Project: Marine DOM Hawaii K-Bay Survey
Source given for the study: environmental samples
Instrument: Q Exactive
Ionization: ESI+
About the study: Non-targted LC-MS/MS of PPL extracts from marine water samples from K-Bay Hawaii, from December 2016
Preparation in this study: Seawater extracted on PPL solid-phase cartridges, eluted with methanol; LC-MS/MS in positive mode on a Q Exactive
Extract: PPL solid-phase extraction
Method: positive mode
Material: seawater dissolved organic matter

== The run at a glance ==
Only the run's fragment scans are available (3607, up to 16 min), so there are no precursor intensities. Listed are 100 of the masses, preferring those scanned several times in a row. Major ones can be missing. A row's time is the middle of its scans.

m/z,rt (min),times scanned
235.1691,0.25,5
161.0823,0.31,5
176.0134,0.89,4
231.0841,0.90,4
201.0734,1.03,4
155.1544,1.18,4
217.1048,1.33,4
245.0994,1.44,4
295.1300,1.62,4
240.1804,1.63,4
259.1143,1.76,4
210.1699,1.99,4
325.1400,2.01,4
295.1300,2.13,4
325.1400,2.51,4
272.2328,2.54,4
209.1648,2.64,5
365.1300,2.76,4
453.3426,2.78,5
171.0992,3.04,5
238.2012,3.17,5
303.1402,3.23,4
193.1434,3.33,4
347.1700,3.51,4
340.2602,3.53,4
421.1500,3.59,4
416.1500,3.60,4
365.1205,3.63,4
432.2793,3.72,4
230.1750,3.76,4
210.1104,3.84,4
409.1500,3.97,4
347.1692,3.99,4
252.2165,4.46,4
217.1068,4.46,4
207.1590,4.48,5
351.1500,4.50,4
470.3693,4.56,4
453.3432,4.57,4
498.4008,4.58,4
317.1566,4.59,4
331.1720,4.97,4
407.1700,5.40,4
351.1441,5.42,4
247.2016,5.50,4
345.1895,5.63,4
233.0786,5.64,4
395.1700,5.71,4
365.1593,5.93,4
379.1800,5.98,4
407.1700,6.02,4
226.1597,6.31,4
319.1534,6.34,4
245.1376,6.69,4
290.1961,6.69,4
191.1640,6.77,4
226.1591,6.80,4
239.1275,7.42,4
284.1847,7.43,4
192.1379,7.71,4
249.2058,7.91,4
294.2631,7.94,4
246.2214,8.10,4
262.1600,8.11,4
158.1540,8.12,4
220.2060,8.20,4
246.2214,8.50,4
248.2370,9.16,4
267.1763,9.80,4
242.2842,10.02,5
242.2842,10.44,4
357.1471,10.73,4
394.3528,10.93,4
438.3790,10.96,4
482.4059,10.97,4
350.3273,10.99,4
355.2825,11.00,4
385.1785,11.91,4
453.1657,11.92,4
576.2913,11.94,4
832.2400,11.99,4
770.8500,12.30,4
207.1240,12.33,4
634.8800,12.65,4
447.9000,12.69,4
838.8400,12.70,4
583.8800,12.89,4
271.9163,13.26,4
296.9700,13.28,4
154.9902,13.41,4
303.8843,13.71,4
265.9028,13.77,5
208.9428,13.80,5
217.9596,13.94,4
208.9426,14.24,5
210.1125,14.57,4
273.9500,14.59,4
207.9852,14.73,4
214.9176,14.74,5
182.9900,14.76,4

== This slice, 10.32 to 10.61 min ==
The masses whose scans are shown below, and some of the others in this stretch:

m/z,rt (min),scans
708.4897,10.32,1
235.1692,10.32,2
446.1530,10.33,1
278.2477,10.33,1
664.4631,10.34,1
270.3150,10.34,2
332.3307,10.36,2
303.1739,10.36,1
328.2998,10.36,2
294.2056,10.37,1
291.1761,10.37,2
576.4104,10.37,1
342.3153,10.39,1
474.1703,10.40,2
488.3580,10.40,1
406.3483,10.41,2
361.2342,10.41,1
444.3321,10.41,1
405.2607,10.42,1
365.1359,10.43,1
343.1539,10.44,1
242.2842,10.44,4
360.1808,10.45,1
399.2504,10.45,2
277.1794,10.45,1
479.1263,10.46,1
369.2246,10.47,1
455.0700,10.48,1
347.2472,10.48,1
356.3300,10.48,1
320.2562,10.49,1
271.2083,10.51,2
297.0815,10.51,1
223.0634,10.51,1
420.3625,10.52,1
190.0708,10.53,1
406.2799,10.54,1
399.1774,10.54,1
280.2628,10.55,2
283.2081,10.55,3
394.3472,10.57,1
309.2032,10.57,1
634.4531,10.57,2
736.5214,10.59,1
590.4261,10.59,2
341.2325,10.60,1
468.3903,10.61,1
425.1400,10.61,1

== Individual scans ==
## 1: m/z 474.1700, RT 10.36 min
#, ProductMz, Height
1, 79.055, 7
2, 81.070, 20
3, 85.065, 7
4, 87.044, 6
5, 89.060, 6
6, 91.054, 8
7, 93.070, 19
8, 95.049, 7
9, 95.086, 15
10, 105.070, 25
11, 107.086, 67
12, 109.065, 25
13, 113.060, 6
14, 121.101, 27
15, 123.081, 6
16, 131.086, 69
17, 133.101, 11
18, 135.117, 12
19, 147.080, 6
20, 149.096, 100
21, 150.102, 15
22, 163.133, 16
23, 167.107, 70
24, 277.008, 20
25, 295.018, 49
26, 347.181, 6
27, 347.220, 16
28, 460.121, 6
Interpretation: Fragments with one fitting formula: 131.086 C10H11+, 121.101 C9H13+, 107.086 C8H11+, 105.070 C8H9+, 81.070 C6H9+. No formula scored well. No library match.

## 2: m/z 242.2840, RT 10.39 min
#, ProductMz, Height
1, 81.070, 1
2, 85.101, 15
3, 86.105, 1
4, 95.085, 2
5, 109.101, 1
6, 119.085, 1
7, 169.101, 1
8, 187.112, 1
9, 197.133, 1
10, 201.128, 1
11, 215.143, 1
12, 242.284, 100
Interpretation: Composition C16H36N+; not identified further. (p = 1.00)

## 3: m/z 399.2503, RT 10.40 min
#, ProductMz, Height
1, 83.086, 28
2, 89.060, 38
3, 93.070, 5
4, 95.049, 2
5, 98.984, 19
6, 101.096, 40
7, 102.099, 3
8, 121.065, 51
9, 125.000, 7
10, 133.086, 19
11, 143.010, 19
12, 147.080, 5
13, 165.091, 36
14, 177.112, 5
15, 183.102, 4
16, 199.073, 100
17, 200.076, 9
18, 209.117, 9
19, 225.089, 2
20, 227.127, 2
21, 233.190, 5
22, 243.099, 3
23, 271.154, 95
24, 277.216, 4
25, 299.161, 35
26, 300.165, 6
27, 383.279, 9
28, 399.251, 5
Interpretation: Assigned product ions: 199.073 C6H16O5P+, 121.065 C8H9O+, 101.096 C6H13O+. Likely Tri(butoxyethyl)phosphate, CCCCOCCOP(=O)(OCCOCCCC)OCCOCCCC or a close isomer (C18H39O7P, [M+H]+). (p = 0.74).
Possible structures for C18H39O7P [M+H]+ (probability): Tri(butoxyethyl)phosphate, CCCCOCCOP(=O)(OCCOCCCC)OCCOCCCC (0.50); none of these (0.50)

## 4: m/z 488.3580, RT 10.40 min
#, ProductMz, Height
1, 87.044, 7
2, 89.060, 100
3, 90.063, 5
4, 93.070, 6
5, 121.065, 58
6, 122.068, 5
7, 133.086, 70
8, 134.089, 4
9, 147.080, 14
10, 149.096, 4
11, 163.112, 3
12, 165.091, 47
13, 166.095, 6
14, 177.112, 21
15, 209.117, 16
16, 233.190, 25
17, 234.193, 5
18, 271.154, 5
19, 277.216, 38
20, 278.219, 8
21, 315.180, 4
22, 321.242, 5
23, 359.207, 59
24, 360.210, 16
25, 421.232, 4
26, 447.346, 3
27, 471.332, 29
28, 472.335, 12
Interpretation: Precursor loses NH3 to 471.332. Likely CC(C)(C)CC(C)(C)c1ccc(OCCOCCOCCOCCOCCOCCO)cc1 (C26H46O7, [M+NH4]+). (p = 0.77).
Possible structures for C26H46O7 [M+NH4]+ (probability): CC(C)(C)CC(C)(C)c1ccc(OCCOCCOCCOCCOCCOCCO)cc1 (0.77); none of these (0.23)

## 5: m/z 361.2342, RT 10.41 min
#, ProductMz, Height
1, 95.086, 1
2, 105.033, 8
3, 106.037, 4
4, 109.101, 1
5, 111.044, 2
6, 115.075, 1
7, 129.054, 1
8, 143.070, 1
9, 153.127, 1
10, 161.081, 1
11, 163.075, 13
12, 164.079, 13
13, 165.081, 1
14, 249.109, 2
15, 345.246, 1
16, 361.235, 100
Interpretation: Fragment formulas: 249.109 C12H18NaO4+, 163.075 C10H11O2+, 161.081 C7H13O4+, 129.054 C6H9O3+, 111.044 C6H7O2+, 105.033 C7H5O+. Ion formula probably C20H34NaO4+. (p = 0.73)

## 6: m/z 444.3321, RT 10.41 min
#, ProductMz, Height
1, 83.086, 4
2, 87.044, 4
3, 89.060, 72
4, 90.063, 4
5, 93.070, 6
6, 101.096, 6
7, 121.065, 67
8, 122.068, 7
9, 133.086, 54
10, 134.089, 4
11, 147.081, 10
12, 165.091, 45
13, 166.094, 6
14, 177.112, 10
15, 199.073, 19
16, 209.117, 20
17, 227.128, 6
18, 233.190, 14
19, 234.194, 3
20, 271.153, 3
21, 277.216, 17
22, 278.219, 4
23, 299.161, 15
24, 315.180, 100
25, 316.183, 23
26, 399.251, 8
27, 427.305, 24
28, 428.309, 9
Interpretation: Precursor loses NH3 to 427.305. Fragment formulas: 427.305 C24H43O6+, 315.180 C16H27O6+, 233.190 C16H25O+, 209.117 C12H17O3+, 165.091 C10H13O2+, 121.065 C8H9O+. Likely CC(C)(C)CC(C)(C)c1ccc(OCCOCCOCCOCCOCCO)cc1 (C24H42O6, [M+NH4]+). (p = 0.75).
Possible structures for C24H42O6 [M+NH4]+ (probability): CC(C)(C)CC(C)(C)c1ccc(OCCOCCOCCOCCOCCO)cc1 (0.75); none of these (0.25)

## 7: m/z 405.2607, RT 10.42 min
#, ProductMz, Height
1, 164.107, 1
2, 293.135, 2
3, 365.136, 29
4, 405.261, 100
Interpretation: Ion formula probably C22H38NaO5+. This scan alone may not settle the call.

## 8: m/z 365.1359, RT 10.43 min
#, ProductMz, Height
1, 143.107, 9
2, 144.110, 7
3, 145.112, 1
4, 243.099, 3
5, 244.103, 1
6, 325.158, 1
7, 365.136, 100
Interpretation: [M+Na]+ of C20H22O5; best candidate, uncertain: Di(propylene glycol) dibenzoate, CC(COCC(C)OC(=O)c1ccccc1)OC(=O)c1ccccc1. This ion alone may not settle the call. (p = 0.57)

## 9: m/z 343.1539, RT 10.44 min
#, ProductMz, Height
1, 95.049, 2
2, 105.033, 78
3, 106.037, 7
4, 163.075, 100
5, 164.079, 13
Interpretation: Appears at about the same time as scan 8, and the two masses fit one molecule, C20H22O5, as [M+Na]+ there and [M+H]+ here. Fragments: 163.075 C10H11O2+, 105.033 C7H5O+. [M+H]+ of C20H22O5; best candidate, uncertain: Di(propylene glycol) dibenzoate, CC(COCC(C)OC(=O)c1ccccc1)OC(=O)c1ccccc1. (p = 0.61).
Possible structures for C20H22O5 [M+H]+ (probability): Di(propylene glycol) dibenzoate, CC(COCC(C)OC(=O)c1ccccc1)OC(=O)c1ccccc1 (0.61); 2-(2-benzoyloxypropoxy)propyl benzoate, CC(COC(=O)c1ccccc1)OCC(C)OC(=O)c1ccccc1 (0.11); 3-(3-benzoyloxypropoxy)propyl benzoate, O=C(OCCCOCCCOC(=O)c1ccccc1)c1ccccc1 (0.10); 2-(1-benzoyloxypropan-2-yloxy)propyl benzoate, CC(COC(=O)c1ccccc1)OC(C)COC(=O)c1ccccc1 (0.09); none of these (0.09)

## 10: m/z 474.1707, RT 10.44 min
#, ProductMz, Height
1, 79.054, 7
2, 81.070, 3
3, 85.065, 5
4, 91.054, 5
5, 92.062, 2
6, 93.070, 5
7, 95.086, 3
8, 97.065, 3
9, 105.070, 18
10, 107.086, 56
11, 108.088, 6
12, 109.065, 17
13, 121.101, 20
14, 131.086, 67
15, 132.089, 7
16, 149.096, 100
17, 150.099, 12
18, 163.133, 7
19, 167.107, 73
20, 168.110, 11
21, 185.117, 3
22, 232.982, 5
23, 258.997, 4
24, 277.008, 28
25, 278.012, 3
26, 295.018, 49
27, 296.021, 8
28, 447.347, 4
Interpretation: Fragments with one fitting formula: 131.086 C10H11+, 121.101 C9H13+, 107.086 C8H11+, 105.070 C8H9+, 79.054 C6H7+. No formula scored well. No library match.

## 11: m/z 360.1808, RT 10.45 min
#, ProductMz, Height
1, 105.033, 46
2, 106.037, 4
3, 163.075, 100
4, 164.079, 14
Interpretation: Appears at about the same time as scan 8, and together they fit one molecule, C20H22O5, as [M+Na]+ there and [M+NH4]+ here. Assigned ions: 163.075 C10H11O2+, 105.033 C7H5O+. [M+NH4]+ of C20H22O5; best candidate, uncertain: Di(propylene glycol) dibenzoate, CC(COCC(C)OC(=O)c1ccccc1)OC(=O)c1ccccc1. (p = 0.63). Likely class: Benzene and substituted derivatives.
Possible structures for C20H22O5 [M+NH4]+ (probability): Di(propylene glycol) dibenzoate, CC(COCC(C)OC(=O)c1ccccc1)OC(=O)c1ccccc1 (0.63); 2-(2-benzoyloxypropoxy)propyl benzoate, CC(COC(=O)c1ccccc1)OCC(C)OC(=O)c1ccccc1 (0.14); 2-(1-benzoyloxypropan-2-yloxy)propyl benzoate, CC(COC(=O)c1ccccc1)OC(C)COC(=O)c1ccccc1 (0.06); 3-(3-benzoyloxypropoxy)propyl benzoate, O=C(OCCCOCCCOC(=O)c1ccccc1)c1ccccc1 (0.04); none of these (0.13)

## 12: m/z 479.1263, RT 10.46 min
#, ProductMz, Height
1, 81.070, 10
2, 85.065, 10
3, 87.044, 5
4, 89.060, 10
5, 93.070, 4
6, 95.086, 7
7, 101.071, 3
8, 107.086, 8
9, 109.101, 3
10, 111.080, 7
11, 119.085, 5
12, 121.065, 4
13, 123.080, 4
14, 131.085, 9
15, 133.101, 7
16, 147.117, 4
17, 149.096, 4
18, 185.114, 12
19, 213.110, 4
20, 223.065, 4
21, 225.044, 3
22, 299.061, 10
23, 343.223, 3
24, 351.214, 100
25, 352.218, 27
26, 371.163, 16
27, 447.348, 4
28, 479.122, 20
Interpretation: Fragments with one fitting formula: 133.101 C10H13+, 131.085 C10H11+, 107.086 C8H11+, 89.060 C4H9O2+, 81.070 C6H9+. No formula scored well. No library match.

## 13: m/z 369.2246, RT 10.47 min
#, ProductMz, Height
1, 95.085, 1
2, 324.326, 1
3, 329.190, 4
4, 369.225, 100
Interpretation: Ion formula probably C18H34NaO6+. This ion alone may not settle the call.

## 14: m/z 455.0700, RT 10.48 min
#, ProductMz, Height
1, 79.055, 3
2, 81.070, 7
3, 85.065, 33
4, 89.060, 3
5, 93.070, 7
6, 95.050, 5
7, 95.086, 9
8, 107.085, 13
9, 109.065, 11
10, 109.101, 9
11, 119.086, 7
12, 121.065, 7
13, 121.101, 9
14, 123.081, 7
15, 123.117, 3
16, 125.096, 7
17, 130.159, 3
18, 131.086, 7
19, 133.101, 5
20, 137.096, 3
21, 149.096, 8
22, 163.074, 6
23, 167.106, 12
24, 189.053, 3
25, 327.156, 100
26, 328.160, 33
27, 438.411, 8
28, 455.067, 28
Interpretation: Fragments with one fitting formula: 131.086 C10H11+, 121.101 C9H13+, 109.101 C8H13+, 107.085 C8H11+, 95.086 C7H11+. No formula scored well. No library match.

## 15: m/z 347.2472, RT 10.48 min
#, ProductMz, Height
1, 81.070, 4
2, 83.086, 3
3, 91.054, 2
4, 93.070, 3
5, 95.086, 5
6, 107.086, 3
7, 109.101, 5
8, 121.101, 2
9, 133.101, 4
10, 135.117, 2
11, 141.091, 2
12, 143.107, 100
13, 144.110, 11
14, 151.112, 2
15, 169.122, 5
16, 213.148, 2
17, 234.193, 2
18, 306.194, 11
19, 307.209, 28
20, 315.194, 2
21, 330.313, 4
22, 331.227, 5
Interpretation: Fragments with one fitting formula: 109.101 C8H13+, 95.086 C7H11+. No formula scored well. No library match.

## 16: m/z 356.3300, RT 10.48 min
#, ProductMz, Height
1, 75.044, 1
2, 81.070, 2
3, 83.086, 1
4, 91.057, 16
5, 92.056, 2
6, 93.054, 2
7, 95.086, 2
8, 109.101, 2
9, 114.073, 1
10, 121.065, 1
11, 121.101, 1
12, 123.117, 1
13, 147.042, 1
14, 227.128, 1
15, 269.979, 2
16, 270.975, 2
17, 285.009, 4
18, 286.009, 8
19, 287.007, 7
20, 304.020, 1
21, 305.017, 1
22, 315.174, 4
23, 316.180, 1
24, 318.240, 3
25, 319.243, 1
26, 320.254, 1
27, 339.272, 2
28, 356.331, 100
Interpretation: Fragments with one fitting formula: 123.117 C9H15+, 109.101 C8H13+, 95.086 C7H11+, 93.054 C3H9O3+, 81.070 C6H9+. No formula scored well. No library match.

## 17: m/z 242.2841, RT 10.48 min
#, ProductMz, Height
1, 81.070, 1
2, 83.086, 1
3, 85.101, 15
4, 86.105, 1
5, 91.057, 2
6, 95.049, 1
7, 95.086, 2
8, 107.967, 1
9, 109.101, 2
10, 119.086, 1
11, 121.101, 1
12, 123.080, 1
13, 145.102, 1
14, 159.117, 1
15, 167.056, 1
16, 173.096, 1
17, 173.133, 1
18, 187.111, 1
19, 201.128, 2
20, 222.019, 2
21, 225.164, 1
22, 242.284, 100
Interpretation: Composition C16H36N+; not identified further. This scan alone may not settle the call. (p = 0.96)

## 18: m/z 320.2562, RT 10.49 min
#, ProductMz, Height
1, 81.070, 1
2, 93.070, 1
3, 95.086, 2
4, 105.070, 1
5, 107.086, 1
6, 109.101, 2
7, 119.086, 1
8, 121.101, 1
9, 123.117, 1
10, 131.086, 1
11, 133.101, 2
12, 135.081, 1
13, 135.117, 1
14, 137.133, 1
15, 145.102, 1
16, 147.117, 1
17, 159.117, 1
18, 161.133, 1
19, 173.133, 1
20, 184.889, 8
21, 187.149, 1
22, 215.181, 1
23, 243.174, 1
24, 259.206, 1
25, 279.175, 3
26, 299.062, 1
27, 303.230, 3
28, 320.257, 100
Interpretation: Precursor loses NH3 to 303.230. Ion formula probably C20H34NO2+. This scan alone may not settle the call. (p = 0.80)

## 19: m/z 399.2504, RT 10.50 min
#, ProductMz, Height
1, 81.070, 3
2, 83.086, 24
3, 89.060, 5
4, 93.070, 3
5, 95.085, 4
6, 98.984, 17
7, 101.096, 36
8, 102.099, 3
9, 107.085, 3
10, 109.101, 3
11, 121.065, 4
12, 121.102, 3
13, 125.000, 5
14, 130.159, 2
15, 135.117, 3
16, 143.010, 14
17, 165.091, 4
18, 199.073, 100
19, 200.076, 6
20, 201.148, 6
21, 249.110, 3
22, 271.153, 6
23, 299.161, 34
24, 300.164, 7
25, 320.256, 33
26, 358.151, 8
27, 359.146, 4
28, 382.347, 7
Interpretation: Fragments: 299.161 C12H28O6P+, 199.073 C6H16O5P+, 143.010 C2H8O5P+, 101.096 C6H13O+, 98.984 H4O4P+, 83.086 C6H11+. Tentative: Tri(butoxyethyl)phosphate (C18H39O7P, [M+H]+), CCCCOCCOP(=O)(OCCOCCCC)OCCOCCCC, or a close isomer.

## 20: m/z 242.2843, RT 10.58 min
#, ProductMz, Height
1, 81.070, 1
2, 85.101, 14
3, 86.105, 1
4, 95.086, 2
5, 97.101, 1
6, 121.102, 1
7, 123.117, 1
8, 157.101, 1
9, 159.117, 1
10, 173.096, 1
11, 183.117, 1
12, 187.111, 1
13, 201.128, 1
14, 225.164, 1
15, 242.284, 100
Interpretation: Composition C16H36N+; not identified further. (p = 1.00) Likely class: Organonitrogen compounds.

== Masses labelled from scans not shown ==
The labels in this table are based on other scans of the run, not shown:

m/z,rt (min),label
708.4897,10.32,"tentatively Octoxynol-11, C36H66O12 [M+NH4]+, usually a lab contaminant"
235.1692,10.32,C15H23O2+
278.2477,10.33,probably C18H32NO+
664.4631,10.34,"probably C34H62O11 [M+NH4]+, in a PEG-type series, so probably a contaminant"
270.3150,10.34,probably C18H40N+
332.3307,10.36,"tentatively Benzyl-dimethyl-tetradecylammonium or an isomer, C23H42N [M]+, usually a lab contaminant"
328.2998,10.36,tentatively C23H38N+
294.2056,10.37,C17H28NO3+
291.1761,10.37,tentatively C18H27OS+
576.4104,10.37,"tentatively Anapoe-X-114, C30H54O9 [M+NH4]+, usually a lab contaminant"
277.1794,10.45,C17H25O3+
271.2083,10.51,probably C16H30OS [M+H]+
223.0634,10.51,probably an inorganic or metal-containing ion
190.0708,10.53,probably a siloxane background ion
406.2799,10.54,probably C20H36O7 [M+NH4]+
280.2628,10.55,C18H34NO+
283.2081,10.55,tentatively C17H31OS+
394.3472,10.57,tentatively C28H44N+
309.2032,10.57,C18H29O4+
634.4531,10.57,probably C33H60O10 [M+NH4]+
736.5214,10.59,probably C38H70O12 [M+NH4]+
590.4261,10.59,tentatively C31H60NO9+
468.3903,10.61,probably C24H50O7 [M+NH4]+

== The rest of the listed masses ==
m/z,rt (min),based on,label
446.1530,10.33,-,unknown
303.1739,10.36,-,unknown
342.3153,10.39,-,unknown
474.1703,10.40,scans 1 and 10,unknown
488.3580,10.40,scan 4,"likely CC(C)(C)CC(C)(C)c1ccc(OCCOCCOCCOCCOCCOCCO)cc1, C26H46O7 [M+NH4]+, usually a lab contaminant"
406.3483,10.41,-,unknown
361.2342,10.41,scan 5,tentatively C20H34NaO4+
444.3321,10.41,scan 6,"likely CC(C)(C)CC(C)(C)c1ccc(OCCOCCOCCOCCOCCO)cc1, C24H42O6 [M+NH4]+, usually a lab contaminant"
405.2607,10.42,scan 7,tentatively C22H38NaO5+
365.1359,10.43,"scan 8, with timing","probably [M+Na]+ of the molecule that gives 343.1539 (tentatively Di(propylene glycol) dibenzoate), usually a lab contaminant"
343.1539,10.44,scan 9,"tentatively Di(propylene glycol) dibenzoate, C20H22O5 [M+H]+, usually a lab contaminant"
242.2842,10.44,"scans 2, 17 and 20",C16H36N+
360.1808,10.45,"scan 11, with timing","probably [M+NH4]+ of the molecule that gives 343.1539 (tentatively Di(propylene glycol) dibenzoate), usually a lab contaminant"
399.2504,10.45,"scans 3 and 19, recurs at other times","likely Tri(butoxyethyl)phosphate or an isomer, C18H39O7P [M+H]+, usually a lab contaminant (perhaps background, or a peak's tail)"
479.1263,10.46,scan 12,unknown
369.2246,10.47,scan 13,tentatively C18H34NaO6+
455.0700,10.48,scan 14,unknown
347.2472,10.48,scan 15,unknown
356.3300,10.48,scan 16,unknown
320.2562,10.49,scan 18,tentatively C20H34NO2+
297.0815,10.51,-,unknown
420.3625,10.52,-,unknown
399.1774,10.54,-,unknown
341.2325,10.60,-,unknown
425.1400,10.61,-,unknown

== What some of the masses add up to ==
- At 10.44 min, 3 masses probably come from one molecule, tentatively Di(propylene glycol) dibenzoate (C20H22O5), usually a lab contaminant: 343.1539 [M+H]+, 365.1359 [M+Na]+ and 360.1808 [M+NH4]+.